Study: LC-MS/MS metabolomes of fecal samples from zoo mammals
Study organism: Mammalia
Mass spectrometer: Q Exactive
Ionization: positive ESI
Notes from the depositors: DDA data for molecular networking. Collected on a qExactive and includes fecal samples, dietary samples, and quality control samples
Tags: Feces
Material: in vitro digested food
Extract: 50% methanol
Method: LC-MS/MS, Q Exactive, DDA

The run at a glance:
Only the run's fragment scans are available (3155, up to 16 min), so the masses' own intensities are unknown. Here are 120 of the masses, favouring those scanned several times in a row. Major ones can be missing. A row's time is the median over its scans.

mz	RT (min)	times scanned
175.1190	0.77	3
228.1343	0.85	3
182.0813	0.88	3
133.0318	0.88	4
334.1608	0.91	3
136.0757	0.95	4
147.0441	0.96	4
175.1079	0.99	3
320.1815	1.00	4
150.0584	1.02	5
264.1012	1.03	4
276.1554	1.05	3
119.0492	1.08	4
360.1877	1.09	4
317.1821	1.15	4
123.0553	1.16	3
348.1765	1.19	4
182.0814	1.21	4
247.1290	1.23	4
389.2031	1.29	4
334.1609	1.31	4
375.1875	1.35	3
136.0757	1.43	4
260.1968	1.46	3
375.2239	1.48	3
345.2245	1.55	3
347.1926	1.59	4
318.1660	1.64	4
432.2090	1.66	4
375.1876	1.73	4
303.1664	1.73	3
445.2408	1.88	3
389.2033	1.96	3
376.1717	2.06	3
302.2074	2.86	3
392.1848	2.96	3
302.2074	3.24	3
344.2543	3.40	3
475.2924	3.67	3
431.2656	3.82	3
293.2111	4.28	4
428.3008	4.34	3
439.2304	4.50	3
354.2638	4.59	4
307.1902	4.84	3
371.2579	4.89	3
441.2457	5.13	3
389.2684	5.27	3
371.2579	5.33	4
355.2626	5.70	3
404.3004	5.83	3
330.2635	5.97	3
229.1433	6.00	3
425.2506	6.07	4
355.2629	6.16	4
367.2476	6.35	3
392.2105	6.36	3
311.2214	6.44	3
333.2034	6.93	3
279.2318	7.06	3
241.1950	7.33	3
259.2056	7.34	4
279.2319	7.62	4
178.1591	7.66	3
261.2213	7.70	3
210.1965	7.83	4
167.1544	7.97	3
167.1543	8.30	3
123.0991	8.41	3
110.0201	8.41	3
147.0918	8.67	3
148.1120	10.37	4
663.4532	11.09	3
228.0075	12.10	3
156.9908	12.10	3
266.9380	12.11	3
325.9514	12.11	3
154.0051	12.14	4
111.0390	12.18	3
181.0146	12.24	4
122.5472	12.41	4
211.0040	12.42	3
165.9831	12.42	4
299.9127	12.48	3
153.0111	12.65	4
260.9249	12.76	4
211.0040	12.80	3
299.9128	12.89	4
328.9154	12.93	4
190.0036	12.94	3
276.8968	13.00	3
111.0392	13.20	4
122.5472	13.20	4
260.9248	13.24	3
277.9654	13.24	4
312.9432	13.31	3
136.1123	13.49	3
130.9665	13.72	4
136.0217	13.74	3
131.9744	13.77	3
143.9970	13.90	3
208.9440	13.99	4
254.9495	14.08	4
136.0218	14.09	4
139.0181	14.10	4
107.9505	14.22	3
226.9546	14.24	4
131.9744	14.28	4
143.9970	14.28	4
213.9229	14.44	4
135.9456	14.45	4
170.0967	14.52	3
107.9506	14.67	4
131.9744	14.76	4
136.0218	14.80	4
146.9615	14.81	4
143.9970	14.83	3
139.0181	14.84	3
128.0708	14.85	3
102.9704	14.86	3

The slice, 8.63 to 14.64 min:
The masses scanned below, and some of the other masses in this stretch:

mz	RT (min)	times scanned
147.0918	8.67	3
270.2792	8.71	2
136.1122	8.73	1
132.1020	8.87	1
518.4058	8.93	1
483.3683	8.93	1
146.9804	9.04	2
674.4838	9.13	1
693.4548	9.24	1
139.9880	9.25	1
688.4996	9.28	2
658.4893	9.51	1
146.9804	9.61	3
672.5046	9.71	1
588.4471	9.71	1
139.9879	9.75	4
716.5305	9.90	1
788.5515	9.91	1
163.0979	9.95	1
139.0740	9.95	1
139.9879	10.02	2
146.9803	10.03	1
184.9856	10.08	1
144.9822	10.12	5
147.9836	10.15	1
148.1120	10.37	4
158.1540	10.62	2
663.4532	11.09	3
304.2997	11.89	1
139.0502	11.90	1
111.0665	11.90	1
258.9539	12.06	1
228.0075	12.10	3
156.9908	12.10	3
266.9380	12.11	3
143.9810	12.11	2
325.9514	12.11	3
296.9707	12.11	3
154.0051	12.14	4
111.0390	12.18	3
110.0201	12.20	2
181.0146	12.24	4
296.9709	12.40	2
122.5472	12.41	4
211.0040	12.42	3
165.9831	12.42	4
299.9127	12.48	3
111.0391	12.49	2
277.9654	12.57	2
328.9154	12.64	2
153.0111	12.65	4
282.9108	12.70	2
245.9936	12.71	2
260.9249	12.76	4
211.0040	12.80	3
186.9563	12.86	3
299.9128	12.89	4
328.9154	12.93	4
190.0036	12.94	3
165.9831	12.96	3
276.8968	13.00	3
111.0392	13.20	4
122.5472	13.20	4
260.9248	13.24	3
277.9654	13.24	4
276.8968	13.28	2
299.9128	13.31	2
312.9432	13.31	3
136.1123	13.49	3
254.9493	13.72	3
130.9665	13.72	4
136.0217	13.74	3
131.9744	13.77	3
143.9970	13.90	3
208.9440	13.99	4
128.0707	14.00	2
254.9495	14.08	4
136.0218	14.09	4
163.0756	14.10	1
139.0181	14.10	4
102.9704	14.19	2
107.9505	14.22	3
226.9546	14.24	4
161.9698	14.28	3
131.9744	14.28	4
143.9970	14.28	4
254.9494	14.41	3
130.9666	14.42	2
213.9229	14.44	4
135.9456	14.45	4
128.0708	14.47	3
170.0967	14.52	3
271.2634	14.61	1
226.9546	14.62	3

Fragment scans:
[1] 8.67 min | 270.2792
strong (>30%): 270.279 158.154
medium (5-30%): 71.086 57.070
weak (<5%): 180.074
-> Likely formula C17H35NO ([M+H]+, ion C17H36NO+).
Possible structures for C17H35NO [M+H]+ (probability): N,N-bis(2-ethylhexyl)formamide, CCCCC(CC)CN(C=O)CC(CC)CCCC: 0.28; N,N-dioctylformamide, CCCCCCCCN(C=O)CCCCCCCC: 0.06; N-octylnonanamide, CCCCCCCCNC(=O)CCCCCCCC: 0.04; other: 0.62

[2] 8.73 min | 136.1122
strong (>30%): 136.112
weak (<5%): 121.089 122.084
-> Composition C9H14N+; not identified further.

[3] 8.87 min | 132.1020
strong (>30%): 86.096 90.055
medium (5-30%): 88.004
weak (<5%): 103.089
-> Peaks explained: 90.055 C3H8NO2+, 86.096 C5H12N+. Likely formula C6H13NO2 ([M+H]+, ion C6H14NO2+). Class: Carboxylic acids and derivatives.
Possible structures for C6H13NO2 [M+H]+ (probability): 2-(propan-2-ylamino)propanoic acid, CC(C)NC(C)C(=O)O: 0.12; Leucine, CC(C)CC(N)C(=O)O: 0.04; 2-[methyl(propan-2-yl)amino]acetic acid, CC(C)N(C)CC(=O)O: 0.04; other: 0.80

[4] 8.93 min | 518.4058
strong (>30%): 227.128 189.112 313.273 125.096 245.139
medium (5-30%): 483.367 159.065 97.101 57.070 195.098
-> Fragments: 313.273 C19H37O3+, 227.128 C12H19O4+, 189.112 C9H17O4+, 125.096 C8H13O+. Tentative composition C28H56NO7+.

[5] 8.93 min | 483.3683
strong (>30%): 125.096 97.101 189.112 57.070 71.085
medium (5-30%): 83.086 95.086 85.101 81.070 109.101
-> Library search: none. Ranked ion formulas (unconfirmed): C28H51O6+, score 0.89. If right, neutral C28H50O6, [M+H]+. By mass alone: 125.096 C8H13O+, 97.101 C7H13+, 83.086 C6H11+, 71.085 C5H11+, 57.070 C4H9+.

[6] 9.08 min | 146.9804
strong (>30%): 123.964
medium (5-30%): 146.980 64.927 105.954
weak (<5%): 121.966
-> Likely magnesium adduct ion: MgC2H4N2O2Cl+.

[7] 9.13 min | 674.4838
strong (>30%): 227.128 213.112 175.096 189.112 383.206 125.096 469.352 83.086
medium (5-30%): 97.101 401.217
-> Tentative composition C36H68NO10+.

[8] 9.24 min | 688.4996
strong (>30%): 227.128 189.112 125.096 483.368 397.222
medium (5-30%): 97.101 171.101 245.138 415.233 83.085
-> Tentative composition C37H70NO10+.

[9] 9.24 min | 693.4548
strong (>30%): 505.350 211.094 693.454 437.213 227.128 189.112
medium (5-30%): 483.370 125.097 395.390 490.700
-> Tentative composition C37H66NaO10+.

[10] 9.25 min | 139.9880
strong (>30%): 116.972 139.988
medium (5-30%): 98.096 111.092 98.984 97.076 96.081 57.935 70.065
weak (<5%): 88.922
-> Reads as inorganic or metal-containing ion. This scan alone may not settle the call.

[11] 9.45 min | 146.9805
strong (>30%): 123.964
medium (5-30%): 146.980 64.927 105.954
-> Likely magnesium adduct ion: MgC2H4N2O2Cl+.

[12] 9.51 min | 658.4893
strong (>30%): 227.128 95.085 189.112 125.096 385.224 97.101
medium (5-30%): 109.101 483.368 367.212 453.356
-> Tentative composition C36H68NO9+.

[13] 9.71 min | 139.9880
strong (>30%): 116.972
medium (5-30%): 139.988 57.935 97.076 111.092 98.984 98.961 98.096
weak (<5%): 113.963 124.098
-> Likely nickel adduct ion: NiC4H6N2+.

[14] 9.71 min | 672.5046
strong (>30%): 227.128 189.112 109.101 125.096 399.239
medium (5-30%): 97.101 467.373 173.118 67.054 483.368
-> Peaks explained: 227.128 C12H19O4+, 189.112 C9H17O4+, 125.096 C8H13O+, 109.101 C8H13+. Tentative composition C37H70NO9+.

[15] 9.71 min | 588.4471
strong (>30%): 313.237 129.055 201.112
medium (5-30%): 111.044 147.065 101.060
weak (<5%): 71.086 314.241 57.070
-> Likely formula C32H58O8 ([M+NH4]+, ion C32H62NO8+).

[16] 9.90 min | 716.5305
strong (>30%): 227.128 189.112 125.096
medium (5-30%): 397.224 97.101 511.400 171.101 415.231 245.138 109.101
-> Assigned ions: 227.128 C12H19O4+, 189.112 C9H17O4+, 125.096 C8H13O+. Tentative composition C39H74NO10+.

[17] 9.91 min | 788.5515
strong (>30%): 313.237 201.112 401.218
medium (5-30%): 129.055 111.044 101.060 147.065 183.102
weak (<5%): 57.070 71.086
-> Assigned ions: 313.237 C18H33O4+, 201.112 C10H17O4+. Likely formula C42H74O12 ([M+NH4]+, ion C42H78NO12+).

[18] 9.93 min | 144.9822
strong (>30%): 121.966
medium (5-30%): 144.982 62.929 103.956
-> Reads as inorganic or metal-containing ion.

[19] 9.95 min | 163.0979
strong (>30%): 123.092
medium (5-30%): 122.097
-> Likely formula C8H10N4 ([M+H]+, ion C8H11N4+).

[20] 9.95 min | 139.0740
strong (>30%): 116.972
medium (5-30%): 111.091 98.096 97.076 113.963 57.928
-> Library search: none. No formula scored well. By mass alone: 97.076 C5H9N2+.

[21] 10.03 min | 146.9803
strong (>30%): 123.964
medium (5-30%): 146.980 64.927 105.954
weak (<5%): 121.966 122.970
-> Likely magnesium adduct ion: MgC2H4N2O2Cl+.

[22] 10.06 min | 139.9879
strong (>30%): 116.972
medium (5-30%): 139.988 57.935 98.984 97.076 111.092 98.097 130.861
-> Reads as inorganic or metal-containing ion.

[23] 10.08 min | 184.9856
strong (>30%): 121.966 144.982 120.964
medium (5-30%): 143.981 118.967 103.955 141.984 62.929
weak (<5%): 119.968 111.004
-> Reads as inorganic or metal-containing ion.

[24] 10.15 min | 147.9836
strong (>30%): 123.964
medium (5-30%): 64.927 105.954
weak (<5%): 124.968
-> Reads as inorganic or metal-containing ion.

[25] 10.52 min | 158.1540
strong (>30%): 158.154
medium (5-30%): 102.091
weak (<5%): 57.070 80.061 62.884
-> Likely formula C9H19NO ([M+H]+, ion C9H20NO+).

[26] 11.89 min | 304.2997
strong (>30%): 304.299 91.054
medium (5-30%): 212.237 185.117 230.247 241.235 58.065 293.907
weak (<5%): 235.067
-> Fragment formulas: 212.237 C14H30N+, 91.054 C7H7+. Composition C21H38N+; not identified further. Class: Benzene and substituted derivatives.

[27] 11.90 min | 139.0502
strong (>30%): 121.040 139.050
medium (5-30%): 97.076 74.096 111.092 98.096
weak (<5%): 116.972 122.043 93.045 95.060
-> Likely formula C6H6N2O2 ([M+H]+, ion C6H7N2O2+).
Possible structures for C6H6N2O2 [M+H]+ (probability): Urocanic acid, O=C(O)C=Cc1cnc[nH]1: 0.34; 2-aminonicotinic acid, Nc1ncccc1C(=O)O: 0.05; other: 0.61

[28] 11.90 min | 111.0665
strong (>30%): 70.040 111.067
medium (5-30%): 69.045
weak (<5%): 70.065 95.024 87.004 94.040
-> Composition C4H7N4+; not identified further.

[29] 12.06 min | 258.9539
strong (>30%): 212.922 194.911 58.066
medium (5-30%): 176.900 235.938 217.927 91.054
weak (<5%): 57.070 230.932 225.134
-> Reads as inorganic or metal-containing ion.

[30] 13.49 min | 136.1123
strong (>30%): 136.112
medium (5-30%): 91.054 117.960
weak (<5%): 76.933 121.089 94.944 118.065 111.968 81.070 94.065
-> Fragments: 94.065 C6H8N+, 91.054 C7H7+, 81.070 C6H9+. Composition C9H14N+; not identified further. Class: Benzene and substituted derivatives.

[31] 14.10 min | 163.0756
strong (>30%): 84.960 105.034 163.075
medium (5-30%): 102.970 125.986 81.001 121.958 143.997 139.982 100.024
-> Composition C10H11O2+; not identified further. Some main peaks are unassigned, so the spectrum may be mixed.

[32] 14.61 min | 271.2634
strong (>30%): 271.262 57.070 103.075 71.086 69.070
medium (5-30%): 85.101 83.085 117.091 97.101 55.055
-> Peaks explained: 103.075 C5H11O2+, 57.070 C4H9+. Likely formula C17H34O2 ([M+H]+, ion C17H35O2+). Class: Fatty Acyls.
Possible structures for C17H34O2 [M+H]+ (probability): Methyl hexadecanoate, CCCCCCCCCCCCCCCC(=O)OC: 0.27; other: 0.73

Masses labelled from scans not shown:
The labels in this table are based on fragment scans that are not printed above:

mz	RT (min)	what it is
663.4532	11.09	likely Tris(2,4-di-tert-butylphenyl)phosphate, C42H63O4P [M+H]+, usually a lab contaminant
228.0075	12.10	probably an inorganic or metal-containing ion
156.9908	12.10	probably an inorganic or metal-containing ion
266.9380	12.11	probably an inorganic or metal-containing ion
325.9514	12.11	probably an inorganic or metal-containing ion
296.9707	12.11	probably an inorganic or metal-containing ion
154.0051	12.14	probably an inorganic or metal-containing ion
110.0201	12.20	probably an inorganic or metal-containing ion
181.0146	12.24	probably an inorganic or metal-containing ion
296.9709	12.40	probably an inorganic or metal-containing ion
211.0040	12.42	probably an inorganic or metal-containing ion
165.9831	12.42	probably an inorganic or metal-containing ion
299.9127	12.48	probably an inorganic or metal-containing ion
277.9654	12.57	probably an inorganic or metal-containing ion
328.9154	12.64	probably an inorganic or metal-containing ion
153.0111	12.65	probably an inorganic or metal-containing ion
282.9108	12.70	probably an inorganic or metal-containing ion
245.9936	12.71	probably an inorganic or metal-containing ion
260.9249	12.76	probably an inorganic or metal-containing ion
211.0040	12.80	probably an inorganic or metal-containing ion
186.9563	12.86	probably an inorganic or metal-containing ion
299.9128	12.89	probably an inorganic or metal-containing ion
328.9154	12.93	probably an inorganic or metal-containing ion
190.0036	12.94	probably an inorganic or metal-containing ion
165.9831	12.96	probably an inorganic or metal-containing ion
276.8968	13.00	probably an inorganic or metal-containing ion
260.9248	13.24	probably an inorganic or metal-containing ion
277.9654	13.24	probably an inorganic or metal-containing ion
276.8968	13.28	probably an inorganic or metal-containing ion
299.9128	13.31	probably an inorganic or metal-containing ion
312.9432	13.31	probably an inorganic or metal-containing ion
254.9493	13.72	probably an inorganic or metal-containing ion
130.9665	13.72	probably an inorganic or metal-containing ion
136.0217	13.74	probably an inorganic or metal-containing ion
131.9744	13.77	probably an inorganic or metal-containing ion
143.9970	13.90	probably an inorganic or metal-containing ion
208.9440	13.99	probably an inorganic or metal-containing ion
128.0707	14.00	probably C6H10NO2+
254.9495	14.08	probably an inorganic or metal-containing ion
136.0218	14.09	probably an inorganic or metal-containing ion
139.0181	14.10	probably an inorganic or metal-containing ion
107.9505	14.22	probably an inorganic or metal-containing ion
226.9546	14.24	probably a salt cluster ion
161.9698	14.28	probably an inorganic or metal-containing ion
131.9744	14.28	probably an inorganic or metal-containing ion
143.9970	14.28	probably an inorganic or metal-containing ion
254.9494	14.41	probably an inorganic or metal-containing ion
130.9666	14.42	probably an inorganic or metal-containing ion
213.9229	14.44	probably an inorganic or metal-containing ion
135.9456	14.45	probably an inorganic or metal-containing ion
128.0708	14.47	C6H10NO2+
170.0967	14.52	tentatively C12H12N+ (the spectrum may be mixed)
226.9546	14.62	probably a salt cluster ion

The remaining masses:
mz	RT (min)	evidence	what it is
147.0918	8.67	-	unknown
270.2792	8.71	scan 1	probably C17H35NO [M+H]+
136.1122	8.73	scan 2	C9H14N+
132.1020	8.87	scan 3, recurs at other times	probably C6H13NO2 [M+H]+ (perhaps background, or a peak's tail)
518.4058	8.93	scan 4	tentatively C28H56NO7+
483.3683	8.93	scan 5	unknown
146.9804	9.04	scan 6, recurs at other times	probably a magnesium adduct ion (perhaps background, or a peak's tail)
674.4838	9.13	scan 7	tentatively C36H68NO10+
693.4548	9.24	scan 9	tentatively C37H66NaO10+
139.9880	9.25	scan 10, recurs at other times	probably an inorganic or metal-containing ion (perhaps background, or a peak's tail)
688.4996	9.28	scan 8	tentatively C37H70NO10+
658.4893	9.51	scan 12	tentatively C36H68NO9+
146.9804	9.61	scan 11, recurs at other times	probably a magnesium adduct ion (perhaps background, or a peak's tail)
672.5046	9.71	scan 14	tentatively C37H70NO9+
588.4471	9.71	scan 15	probably C32H58O8 [M+NH4]+
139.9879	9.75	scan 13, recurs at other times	probably a nickel adduct ion (perhaps background, or a peak's tail)
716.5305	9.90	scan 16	tentatively C39H74NO10+
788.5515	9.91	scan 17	probably C42H74O12 [M+NH4]+
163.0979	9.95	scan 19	probably C8H10N4 [M+H]+
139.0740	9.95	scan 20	unknown
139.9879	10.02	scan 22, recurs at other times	probably an inorganic or metal-containing ion (perhaps background, or a peak's tail)
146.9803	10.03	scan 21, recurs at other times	probably a magnesium adduct ion (perhaps background, or a peak's tail)
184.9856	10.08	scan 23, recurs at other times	probably an inorganic or metal-containing ion (perhaps background, or a peak's tail)
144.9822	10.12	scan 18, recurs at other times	probably an inorganic or metal-containing ion (perhaps background, or a peak's tail)
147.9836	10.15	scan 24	probably an inorganic or metal-containing ion
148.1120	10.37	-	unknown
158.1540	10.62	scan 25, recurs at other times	probably C9H19NO [M+H]+ (perhaps background, or a peak's tail)
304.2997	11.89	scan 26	C21H38N+
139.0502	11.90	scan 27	probably C6H6N2O2 [M+H]+
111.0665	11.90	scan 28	C4H7N4+
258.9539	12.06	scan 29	probably an inorganic or metal-containing ion
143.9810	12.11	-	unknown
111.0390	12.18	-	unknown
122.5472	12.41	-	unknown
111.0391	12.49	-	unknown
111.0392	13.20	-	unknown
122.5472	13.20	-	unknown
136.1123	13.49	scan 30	C9H14N+
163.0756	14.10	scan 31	probably C10H11O2+ (the spectrum may be mixed)
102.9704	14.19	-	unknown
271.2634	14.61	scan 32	probably C17H34O2 [M+H]+